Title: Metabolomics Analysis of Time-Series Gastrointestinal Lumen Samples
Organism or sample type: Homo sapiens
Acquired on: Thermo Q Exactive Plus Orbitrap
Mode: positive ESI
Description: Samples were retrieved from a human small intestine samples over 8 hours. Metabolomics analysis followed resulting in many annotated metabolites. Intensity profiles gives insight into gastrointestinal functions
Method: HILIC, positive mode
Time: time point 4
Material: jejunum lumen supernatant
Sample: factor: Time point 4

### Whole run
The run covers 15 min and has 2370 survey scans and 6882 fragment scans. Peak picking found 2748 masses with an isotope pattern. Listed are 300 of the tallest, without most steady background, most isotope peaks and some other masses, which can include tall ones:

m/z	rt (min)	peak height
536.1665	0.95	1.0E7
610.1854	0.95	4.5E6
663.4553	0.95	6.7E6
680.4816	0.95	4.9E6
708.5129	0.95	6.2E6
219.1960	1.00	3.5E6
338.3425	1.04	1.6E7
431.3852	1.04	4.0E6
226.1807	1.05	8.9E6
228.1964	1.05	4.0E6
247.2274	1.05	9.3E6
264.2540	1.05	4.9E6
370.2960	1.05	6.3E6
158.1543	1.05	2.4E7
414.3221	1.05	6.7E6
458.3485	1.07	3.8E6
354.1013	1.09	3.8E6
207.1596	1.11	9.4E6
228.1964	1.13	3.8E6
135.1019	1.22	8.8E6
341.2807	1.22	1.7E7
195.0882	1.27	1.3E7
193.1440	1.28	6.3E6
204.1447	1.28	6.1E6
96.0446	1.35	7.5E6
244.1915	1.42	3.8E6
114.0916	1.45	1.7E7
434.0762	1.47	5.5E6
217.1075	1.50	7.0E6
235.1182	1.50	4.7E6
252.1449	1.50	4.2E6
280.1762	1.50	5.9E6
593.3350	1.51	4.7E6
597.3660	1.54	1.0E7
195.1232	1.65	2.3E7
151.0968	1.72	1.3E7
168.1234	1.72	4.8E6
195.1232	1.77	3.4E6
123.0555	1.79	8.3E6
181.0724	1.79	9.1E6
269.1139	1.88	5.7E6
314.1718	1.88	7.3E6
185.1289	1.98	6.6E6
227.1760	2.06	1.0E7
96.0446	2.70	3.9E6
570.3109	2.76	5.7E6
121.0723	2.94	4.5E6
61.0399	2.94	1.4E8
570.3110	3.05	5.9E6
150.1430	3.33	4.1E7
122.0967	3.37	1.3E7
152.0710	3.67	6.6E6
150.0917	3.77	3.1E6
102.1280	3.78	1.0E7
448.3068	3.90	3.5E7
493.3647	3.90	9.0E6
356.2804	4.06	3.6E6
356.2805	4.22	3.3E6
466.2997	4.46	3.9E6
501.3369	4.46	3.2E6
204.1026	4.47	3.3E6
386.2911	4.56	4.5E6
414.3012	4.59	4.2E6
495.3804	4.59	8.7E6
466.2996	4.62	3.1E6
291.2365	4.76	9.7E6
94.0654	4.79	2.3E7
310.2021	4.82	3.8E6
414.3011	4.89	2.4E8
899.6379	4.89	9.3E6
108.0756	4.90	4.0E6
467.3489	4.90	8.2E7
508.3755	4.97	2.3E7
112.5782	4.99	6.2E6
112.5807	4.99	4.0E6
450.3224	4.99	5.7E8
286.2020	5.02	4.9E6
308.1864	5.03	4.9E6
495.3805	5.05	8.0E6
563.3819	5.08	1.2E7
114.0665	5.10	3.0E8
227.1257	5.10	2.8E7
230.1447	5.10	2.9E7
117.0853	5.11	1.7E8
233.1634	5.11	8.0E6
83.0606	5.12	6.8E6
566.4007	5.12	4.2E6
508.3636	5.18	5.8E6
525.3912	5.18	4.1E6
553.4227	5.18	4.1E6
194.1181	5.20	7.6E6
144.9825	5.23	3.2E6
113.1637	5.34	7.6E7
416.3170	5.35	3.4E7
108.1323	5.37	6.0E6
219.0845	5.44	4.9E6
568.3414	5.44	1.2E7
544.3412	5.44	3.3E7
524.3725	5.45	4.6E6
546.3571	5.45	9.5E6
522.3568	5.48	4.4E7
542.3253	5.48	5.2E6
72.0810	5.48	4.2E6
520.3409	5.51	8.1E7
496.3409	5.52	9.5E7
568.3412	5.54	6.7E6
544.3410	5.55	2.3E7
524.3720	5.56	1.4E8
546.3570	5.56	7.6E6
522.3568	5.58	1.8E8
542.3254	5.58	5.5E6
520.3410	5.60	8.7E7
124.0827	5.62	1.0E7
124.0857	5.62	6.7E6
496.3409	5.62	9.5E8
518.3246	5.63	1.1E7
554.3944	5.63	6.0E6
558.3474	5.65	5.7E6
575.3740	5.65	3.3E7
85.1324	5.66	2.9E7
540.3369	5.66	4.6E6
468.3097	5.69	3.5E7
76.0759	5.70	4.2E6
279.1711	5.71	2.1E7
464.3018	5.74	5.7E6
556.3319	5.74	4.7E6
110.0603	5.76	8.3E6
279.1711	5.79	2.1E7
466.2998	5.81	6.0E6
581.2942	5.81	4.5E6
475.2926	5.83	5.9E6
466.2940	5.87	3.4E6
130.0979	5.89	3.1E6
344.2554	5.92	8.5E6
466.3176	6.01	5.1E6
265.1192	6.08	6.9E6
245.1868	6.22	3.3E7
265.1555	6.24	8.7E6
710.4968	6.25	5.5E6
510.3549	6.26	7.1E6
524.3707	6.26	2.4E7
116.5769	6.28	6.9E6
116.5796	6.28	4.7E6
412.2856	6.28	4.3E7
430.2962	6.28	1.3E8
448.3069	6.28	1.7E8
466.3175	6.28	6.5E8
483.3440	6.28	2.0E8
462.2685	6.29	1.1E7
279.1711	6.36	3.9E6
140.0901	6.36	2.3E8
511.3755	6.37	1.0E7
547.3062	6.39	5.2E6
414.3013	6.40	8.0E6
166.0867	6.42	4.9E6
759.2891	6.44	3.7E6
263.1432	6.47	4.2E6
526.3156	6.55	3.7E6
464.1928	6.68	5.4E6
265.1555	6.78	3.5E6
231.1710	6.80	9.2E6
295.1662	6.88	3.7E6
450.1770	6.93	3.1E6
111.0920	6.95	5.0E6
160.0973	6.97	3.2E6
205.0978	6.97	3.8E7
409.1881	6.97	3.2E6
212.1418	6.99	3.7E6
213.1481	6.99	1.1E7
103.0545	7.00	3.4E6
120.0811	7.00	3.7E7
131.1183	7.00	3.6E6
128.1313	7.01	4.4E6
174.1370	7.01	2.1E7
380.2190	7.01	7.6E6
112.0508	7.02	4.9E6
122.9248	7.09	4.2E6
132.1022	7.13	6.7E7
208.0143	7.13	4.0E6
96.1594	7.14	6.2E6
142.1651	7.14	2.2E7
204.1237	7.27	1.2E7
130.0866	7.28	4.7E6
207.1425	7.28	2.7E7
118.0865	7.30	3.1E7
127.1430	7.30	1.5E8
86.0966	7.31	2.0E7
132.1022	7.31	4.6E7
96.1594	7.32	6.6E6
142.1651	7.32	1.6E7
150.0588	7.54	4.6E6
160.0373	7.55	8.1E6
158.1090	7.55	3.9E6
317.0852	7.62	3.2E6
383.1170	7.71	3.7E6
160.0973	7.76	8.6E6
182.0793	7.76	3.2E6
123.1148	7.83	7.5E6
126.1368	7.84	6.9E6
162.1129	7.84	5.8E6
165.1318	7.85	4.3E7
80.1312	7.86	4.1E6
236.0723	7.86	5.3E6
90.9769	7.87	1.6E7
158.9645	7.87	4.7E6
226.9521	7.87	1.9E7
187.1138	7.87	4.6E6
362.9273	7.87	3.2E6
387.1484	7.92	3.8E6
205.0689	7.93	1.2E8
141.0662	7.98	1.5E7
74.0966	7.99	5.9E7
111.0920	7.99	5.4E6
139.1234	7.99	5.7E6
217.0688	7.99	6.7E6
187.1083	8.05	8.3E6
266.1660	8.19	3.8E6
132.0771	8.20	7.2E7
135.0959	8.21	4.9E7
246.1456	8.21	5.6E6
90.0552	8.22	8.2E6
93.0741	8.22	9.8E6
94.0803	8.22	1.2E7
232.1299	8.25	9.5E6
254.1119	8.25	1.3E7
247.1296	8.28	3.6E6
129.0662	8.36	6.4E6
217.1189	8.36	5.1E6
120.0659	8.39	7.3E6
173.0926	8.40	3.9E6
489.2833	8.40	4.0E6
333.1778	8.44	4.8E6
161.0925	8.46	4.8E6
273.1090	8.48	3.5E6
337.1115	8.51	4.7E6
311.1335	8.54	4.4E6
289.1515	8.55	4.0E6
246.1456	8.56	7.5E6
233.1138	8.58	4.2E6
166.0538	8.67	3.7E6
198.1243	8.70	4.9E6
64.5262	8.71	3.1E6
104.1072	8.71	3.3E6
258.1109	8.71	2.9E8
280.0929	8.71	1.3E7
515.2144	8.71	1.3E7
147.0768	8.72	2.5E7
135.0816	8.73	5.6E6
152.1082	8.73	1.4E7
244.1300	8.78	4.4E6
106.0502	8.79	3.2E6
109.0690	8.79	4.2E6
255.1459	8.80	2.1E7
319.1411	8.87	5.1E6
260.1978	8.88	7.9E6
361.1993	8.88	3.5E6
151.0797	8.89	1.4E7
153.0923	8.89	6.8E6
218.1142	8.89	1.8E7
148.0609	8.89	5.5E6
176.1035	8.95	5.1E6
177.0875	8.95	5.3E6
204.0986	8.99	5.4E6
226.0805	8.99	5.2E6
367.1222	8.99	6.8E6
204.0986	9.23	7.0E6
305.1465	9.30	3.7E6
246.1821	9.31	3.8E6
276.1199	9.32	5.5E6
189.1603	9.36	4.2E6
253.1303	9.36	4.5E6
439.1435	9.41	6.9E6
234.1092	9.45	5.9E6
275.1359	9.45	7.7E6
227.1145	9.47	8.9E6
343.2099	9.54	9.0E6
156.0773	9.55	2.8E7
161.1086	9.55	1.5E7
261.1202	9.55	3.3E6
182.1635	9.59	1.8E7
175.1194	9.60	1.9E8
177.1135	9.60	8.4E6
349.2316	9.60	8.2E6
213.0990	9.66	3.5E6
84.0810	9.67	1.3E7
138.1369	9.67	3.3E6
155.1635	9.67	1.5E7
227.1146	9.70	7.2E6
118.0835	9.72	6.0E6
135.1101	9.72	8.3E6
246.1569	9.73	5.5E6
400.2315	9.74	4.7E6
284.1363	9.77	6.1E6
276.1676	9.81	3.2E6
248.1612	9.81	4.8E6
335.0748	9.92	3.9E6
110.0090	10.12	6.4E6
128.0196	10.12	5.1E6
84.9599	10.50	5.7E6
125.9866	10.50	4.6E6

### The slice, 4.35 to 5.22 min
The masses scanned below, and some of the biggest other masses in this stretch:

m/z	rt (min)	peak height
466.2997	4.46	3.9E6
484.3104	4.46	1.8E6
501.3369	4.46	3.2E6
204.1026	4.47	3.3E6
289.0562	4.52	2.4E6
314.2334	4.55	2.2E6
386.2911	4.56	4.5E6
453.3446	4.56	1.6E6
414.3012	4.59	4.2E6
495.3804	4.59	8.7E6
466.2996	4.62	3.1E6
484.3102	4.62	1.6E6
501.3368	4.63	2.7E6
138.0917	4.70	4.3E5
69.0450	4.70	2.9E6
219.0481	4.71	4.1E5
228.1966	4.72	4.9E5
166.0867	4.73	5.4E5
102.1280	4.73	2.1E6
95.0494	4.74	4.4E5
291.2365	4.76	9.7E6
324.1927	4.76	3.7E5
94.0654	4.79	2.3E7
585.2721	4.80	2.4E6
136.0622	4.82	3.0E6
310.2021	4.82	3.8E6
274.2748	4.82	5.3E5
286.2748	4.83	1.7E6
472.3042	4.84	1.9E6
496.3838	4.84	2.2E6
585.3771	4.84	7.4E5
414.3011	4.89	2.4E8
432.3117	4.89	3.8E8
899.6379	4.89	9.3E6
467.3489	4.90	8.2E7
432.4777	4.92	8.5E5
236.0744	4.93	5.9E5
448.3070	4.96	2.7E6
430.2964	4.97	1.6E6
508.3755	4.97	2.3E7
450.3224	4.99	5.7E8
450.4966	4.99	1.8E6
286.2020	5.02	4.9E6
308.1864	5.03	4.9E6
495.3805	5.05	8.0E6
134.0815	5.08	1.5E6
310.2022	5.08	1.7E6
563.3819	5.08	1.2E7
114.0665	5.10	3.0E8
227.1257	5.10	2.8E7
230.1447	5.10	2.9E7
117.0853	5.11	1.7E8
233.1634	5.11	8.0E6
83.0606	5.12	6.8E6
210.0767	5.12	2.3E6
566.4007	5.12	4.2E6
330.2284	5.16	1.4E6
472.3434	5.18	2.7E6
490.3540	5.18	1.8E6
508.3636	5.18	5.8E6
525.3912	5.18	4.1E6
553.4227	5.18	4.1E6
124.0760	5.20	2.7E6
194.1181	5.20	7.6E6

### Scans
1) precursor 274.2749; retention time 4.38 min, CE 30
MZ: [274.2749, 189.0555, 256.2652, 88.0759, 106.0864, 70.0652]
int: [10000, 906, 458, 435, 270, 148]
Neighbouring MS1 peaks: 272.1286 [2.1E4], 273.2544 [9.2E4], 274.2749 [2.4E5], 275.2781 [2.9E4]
Precursor loses H2O to 256.2652. Fragment formulas: 106.0864 C4H12NO2+, 88.0759 C4H10NO+. Ion formula C16H36NO2+; adduct and structure open.

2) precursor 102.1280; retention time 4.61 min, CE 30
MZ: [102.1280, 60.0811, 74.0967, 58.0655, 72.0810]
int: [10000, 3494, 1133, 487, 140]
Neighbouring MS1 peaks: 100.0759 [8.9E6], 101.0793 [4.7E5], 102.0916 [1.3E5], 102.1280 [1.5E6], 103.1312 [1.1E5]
Assigned ions: 74.0967 C4H12N+, 60.0811 C3H10N+. Ion formula C6H16N+; adduct and structure open.

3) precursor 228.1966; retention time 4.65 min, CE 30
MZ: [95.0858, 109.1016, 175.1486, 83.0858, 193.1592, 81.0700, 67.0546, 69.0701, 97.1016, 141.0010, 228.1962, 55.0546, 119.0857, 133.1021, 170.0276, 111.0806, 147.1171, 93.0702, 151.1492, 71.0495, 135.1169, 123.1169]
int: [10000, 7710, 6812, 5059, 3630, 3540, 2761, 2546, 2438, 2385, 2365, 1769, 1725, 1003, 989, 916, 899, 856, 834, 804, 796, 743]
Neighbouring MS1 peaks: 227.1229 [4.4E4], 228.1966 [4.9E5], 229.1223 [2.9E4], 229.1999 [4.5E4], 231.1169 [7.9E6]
Peaks explained: 175.1486 C13H19+, 109.1016 C8H13+, 95.0858 C7H11+, 83.0858 C6H11+. Ion formula C13H26NO2+; adduct and structure open. Class: Fatty Acyls.

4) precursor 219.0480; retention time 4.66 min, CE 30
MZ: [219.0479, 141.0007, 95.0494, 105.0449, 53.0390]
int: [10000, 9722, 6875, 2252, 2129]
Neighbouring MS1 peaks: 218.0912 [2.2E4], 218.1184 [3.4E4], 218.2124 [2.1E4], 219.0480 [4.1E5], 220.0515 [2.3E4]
Fragment formulas: 141.0007 C6H5O2S+, 95.0494 C6H7O+. Ion formula C12H11O2S+; adduct and structure open.

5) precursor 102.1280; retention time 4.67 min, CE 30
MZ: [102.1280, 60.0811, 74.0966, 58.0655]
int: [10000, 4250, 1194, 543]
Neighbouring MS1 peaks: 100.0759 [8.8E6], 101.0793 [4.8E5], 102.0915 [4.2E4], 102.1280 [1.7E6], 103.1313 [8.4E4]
Assigned ions: 74.0966 C4H12N+, 60.0811 C3H10N+. Ion formula C6H16N+; adduct and structure open.

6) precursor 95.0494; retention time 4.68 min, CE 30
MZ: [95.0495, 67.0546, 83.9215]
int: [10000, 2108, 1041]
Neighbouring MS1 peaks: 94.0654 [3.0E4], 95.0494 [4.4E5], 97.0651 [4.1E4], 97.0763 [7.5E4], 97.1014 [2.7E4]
Precursor loses CO to 67.0546. Ion formula C6H7O+; adduct and structure open. A better scan would help confirm this.

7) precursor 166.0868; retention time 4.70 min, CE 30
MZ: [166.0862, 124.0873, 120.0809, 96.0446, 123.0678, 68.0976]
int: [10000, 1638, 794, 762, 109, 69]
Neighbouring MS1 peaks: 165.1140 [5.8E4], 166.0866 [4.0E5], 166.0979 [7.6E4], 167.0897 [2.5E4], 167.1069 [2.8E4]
Precursor loses CH2O2 to 120.0809. Peaks explained: 120.0809 C8H10N+, 96.0446 C5H6NO+. Ion C9H12NO2+, likely [M+H]+ of C9H11NO2; structure open.

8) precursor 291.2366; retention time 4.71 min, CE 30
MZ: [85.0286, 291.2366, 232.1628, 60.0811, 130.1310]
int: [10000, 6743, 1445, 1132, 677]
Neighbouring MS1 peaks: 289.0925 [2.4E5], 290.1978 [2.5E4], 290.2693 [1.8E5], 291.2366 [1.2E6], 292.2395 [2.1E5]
Precursor loses C3H9N to 232.1628. Low-mass fragments fit 85.0286 C4H5O2+, 60.0811 C3H10N+. Often a marker: 85.0286 (the acylcarnitine marker); isomers are possible.

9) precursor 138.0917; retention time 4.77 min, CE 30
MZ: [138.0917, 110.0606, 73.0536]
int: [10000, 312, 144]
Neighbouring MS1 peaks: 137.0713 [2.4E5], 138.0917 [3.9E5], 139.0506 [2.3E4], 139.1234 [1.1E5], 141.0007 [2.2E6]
Precursor loses C2H4 to 110.0606. Ion C8H12NO+, likely [M+H]+ of C8H11NO; structure open. A better scan would help confirm this.
Ranked candidates for C8H11NO [M+H]+: p-phenetidine, CCOc1ccc(N)cc1: 0.09 | o-phenetidine, CCOc1ccccc1N: 0.08 | 3-ethoxyaniline, CCOc1cccc(N)c1: 0.03 | none of these: 0.80

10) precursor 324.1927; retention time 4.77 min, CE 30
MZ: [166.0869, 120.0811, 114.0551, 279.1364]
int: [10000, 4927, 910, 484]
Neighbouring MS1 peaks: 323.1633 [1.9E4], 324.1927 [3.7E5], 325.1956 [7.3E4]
Peaks explained: 166.0869 C9H12NO2+, 120.0811 C8H10N+, 114.0551 C5H8NO2+. Ion C16H26N3O4+, likely [M+NH4]+ of C16H22N2O4; structure open.
Ranked candidates for C16H22N2O4 [M+NH4]+: CCOC(=O)C(Cc1ccccc1)NC(=O)C(C)NC(C)=O: 0.21 | acetyl-phenylalanylvaline, CC(=O)NC(Cc1ccccc1)C(=O)NC(C(=O)O)C(C)C: 0.03 | none of these: 0.76

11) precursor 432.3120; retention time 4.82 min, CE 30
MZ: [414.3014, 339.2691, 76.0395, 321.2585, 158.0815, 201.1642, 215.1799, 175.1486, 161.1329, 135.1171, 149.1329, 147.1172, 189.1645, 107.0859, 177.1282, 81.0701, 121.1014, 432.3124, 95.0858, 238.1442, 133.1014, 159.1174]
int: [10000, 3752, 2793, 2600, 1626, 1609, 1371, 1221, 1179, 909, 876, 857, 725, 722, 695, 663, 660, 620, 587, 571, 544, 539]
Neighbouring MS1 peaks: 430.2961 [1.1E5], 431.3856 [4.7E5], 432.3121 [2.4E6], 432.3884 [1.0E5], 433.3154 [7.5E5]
Fragments: 414.3014 C26H40NO3+, 339.2691 C24H35O+, 321.2585 C24H33+, 201.1642 C15H21+, 158.0815 C7H12NO3+, 76.0395 C2H6NO2+. Ion formula C26H42NO4+; adduct and structure open. Class: Steroids and steroid derivatives. May be an in-source fragment.

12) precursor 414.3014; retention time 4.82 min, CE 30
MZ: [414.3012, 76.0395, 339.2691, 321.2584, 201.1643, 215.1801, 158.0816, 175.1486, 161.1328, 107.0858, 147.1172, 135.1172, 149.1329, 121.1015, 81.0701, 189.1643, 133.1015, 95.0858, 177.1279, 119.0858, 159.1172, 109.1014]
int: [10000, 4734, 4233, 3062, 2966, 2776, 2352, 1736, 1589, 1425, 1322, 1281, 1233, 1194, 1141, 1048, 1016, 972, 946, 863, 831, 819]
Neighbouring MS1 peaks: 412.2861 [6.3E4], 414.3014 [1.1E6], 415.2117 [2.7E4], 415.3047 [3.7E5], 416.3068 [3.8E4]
Comes out with scan 11, whose fragments include this mass, so it may be a piece formed before the scan. Going by this scan only: Assigned ions: 339.2691 C24H35O+, 76.0395 C2H6NO2+. Ion formula C26H40NO3+; adduct and structure open. May be an in-source fragment.

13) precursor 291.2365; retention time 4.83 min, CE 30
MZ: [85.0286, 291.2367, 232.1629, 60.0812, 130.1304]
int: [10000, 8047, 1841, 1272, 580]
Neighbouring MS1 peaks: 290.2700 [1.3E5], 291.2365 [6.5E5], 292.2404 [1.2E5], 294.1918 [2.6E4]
Precursor loses C3H9N to 232.1629. Low-mass fragments fit 85.0286 C4H5O2+, 60.0812 C3H10N+. Often a marker: 85.0286 (the acylcarnitine marker); isomers are possible.

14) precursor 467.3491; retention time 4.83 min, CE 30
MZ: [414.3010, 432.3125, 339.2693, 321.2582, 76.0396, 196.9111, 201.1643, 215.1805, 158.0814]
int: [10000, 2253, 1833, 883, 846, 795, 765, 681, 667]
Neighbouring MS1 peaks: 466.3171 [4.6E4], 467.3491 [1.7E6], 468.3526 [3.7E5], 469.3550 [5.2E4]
Peaks explained: 432.3125 C26H42NO4+, 414.3010 C26H40NO3+, 339.2693 C24H35O+. Tentative: Glycoursodeoxycholic acid (C26H43NO5, [M+NH4]+), CC(CCC(=O)NCC(=O)O)C1CCC2C3C(O)CC4CC(O)CCC4(C)C3CCC12C, or a close isomer.

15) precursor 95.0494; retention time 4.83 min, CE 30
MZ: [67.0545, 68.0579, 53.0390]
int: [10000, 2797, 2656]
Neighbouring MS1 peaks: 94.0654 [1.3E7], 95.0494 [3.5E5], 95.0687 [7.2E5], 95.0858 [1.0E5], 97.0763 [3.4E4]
Ion formula C6H7O+; adduct and structure open.
Ranked candidates for C6H6O [M+H]+: bicyclo[3.1.0]hex-1(5)-en-6-one, O=c1c2c1CCC2: 0.09 | 3-ethenylcyclopropene-1-carbaldehyde, C=CC1C=C1C=O: 0.03 | none of these: 0.88

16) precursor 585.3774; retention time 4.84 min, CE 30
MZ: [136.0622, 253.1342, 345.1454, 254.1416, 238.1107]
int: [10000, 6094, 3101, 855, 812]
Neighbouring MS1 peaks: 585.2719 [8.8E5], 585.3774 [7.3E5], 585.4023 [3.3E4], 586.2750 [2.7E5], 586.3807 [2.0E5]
Low-mass fragments fit 136.0622 C5H6N5+. Often a marker: 136.0622 (protonated adenine); isomers are possible. Ranked ion formulas (unconfirmed): C31H49N6O5+, score 0.24. The spectrum may be mixed.

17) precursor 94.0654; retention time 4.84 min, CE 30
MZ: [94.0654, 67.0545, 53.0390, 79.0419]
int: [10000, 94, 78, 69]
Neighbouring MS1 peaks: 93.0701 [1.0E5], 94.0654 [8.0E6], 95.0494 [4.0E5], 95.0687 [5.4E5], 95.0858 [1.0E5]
Fragment formulas: 67.0545 C5H7+, 53.0390 C4H5+. Ion formula C6H8N+; adduct and structure open. Class: Pyridines and derivatives.

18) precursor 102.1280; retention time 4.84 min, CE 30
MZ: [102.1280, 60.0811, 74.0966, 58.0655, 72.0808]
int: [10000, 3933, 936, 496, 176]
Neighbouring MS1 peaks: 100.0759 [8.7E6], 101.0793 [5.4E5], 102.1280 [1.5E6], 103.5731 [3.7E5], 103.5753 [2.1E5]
Fragment formulas: 74.0966 C4H12N+, 60.0811 C3H10N+, 58.0655 C3H8N+. Ion formula C6H16N+; adduct and structure open.

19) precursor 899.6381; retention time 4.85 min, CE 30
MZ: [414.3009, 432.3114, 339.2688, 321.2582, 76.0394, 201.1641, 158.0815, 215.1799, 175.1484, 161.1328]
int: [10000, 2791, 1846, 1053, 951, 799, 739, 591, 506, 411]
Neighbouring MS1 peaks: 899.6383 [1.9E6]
Appears at about the same time as scan 14, and the two masses fit one molecule, C26H43NO5, as [M+NH4]+ there and [2M+H]+ here. That would make the ion C52H87N2O10+.

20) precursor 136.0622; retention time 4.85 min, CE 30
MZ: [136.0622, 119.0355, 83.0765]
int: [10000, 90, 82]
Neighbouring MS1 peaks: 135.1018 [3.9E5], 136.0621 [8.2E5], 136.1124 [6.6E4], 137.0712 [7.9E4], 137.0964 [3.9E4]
Precursor loses NH3 to 119.0355. Ion formula C5H6N5+; adduct and structure open. A better scan would help confirm this.

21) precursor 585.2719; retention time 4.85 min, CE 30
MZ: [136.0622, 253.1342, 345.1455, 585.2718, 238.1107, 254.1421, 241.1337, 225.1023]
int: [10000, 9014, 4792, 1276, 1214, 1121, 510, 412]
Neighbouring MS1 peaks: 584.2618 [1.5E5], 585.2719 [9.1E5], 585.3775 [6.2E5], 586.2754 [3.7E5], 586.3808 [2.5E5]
Fragment formulas: 345.1455 C18H21N2O5+, 253.1342 C16H17N2O+, 241.1337 C15H17N2O+, 225.1023 C14H13N2O+. Ion formula C33H37N4O6+; adduct and structure open.

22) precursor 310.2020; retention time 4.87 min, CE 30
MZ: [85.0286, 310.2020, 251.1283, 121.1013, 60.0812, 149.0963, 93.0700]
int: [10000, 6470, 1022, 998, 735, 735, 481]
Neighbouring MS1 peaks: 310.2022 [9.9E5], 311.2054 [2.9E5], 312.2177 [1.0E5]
[M+H]+ of CAR 10:3, C17H27NO4 (rule-based lipid annotation).

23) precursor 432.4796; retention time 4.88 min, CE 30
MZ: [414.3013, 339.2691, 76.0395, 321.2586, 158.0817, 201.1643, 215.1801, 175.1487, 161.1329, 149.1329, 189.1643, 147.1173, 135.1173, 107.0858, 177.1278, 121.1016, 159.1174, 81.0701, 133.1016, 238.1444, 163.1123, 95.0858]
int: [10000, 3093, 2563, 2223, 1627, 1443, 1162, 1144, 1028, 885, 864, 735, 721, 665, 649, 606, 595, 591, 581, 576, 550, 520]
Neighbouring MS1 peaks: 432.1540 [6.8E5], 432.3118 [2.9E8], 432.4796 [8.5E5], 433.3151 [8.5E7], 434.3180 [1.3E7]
Low-mass fragments fit 161.1329 C12H17+, 158.0817 C7H12NO3+, 149.1329 C11H17+, 147.1173 C11H15+, 76.0395 C2H6NO2+. The spectrum may be mixed.

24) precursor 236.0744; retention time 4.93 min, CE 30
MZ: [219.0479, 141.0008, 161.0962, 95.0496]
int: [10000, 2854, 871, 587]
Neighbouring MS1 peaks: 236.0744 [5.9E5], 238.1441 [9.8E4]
Fragment formulas: 219.0479 C12H11O2S+, 161.0962 C11H13O+, 141.0008 C6H5O2S+, 95.0496 C6H7O+. Diphenylsulfone, O=S(=O)(c1ccccc1)c1ccccc1; C12H10O2S, [M+NH4]+. No standard was run.
Ranked candidates for C12H10O2S [M+NH4]+: Diphenylsulfone, O=S(=O)(c1ccccc1)c1ccccc1: 0.95 | none of these: 0.05

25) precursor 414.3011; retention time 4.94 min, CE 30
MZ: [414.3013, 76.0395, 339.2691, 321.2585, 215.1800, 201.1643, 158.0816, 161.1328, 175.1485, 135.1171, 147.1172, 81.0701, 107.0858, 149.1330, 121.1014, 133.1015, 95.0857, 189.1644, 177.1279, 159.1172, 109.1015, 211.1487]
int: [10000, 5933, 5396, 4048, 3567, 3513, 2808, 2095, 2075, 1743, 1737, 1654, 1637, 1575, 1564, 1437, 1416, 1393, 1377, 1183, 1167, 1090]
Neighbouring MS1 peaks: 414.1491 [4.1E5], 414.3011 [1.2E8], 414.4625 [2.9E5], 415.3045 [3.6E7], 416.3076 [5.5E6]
Elutes with scan 14, and the two masses fit one molecule, C26H43NO5, as [M+NH4]+ there and [M+H-2H2O]+ here. The ion is then C26H40NO3+.

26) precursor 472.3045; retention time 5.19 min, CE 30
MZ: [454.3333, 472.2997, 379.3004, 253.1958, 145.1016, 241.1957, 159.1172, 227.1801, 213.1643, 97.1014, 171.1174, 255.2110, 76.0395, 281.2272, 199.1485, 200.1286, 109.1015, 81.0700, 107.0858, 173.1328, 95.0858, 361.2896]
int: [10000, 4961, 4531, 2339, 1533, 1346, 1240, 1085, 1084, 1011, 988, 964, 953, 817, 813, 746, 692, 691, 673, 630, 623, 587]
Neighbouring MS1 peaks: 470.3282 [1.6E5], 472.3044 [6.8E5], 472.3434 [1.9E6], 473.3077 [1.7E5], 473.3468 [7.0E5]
Peaks explained: 253.1958 C19H25+, 241.1957 C18H25+, 145.1016 C11H13+. Tentative composition C26H43NNaO5+. The spectrum may be mixed.

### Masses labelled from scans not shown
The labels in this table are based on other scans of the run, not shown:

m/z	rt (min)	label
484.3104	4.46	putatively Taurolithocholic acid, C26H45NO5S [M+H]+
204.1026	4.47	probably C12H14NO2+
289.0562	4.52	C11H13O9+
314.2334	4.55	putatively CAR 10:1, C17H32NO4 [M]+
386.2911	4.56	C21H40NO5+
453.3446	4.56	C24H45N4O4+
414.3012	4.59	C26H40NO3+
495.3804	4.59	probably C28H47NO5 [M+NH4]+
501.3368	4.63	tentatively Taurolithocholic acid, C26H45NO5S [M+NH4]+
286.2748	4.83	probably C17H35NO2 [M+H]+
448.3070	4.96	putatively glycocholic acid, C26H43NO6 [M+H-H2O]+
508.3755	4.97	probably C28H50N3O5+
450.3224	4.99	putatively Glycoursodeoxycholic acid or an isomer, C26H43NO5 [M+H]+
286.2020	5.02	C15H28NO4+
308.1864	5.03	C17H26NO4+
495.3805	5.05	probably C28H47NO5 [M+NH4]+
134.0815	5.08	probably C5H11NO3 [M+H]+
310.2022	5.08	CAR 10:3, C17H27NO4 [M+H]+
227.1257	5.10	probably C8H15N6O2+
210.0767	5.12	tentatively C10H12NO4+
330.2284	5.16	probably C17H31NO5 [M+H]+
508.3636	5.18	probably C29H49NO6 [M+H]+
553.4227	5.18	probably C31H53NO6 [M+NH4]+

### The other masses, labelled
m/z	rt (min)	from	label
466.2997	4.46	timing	probably [M+H-H2O]+ of the molecule that gives 484.3104 (putatively Taurolithocholic acid)
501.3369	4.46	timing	probably [M+NH4]+ of the molecule that gives 484.3104 (putatively Taurolithocholic acid)
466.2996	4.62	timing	probably [M+H-H2O]+ of the molecule that gives 501.3368 (tentatively Taurolithocholic acid)
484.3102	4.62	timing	probably [M+H]+ of the molecule that gives 501.3368 (tentatively Taurolithocholic acid)
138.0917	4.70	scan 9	probably C8H11NO [M+H]+
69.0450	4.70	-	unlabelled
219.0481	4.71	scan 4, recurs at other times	C12H11O2S+ (perhaps background, or a peak's tail)
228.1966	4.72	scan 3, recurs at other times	C13H26NO2+ (perhaps background, or a peak's tail)
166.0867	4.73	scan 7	probably C9H11NO2 [M+H]+
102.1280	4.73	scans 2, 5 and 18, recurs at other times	C6H16N+ (perhaps background, or a peak's tail)
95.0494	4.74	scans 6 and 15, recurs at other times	probably C6H7O+ (perhaps background, or a peak's tail)
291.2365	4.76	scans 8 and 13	unlabelled
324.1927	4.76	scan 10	probably C16H22N2O4 [M+NH4]+
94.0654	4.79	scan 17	C6H8N+
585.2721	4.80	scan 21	C33H37N4O6+
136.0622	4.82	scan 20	probably C5H6N5+
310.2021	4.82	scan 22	CAR 10:3, C17H27NO4 [M+H]+
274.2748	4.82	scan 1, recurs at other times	probably C16H36NO2+ (perhaps background, or a peak's tail)
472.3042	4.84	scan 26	tentatively C26H43NNaO5+ (the spectrum may be mixed)
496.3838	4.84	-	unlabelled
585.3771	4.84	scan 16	unlabelled
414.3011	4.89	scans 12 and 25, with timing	probably [M+H-2H2O]+ of the molecule that gives 467.3489 (tentatively Glycoursodeoxycholic acid or an isomer)
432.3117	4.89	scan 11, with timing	probably [M+H-H2O]+ of the molecule that gives 467.3489 (tentatively Glycoursodeoxycholic acid or an isomer)
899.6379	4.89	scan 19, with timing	probably [2M+H]+ of the molecule that gives 467.3489 (tentatively Glycoursodeoxycholic acid or an isomer)
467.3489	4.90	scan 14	tentatively Glycoursodeoxycholic acid or an isomer, C26H43NO5 [M+NH4]+
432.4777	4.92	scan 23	unlabelled
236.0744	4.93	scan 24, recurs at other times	Diphenylsulfone, C12H10O2S [M+NH4]+, usually a lab contaminant (perhaps background, or a peak's tail)
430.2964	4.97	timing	probably [M+H-2H2O]+ of the molecule that gives 448.3070 (putatively glycocholic acid)
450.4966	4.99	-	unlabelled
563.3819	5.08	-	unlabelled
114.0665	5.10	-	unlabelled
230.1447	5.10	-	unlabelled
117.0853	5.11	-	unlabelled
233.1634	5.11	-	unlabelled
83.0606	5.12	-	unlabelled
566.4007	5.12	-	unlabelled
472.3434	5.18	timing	probably [M+H-2H2O]+ of the molecule that gives 508.3636 (C29H49NO6)
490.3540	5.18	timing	probably [M+H-H2O]+ of the molecule that gives 508.3636 (C29H49NO6)
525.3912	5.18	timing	probably [M+NH4]+ of the molecule that gives 508.3636 (C29H49NO6)
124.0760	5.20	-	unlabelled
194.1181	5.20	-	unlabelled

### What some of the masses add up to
- At 4.46 min, 3 masses probably come from one molecule, putatively Taurolithocholic acid (C26H45NO5S): 484.3104 [M+H]+, 501.3369 [M+NH4]+ and 466.2997 [M+H-H2O]+.
- At 4.63 min, 3 masses probably come from one molecule, tentatively Taurolithocholic acid (C26H45NO5S): 501.3368 [M+NH4]+, 484.3102 [M+H]+ and 466.2996 [M+H-H2O]+.
- At 4.90 min, 4 masses probably come from one molecule, tentatively Glycoursodeoxycholic acid or an isomer (C26H43NO5): 467.3489 [M+NH4]+, 432.3117 [M+H-H2O]+, 414.3011 [M+H-2H2O]+ and 899.6379 [2M+H]+.
- At 4.96 min, 2 masses probably come from one molecule, putatively glycocholic acid (C26H43NO6): 448.3070 [M+H-H2O]+ and 430.2964 [M+H-2H2O]+.
- At 5.18 min, 4 masses probably come from one molecule, C29H49NO6: 508.3636 [M+H]+, 525.3912 [M+NH4]+, 490.3540 [M+H-H2O]+ and 472.3434 [M+H-2H2O]+.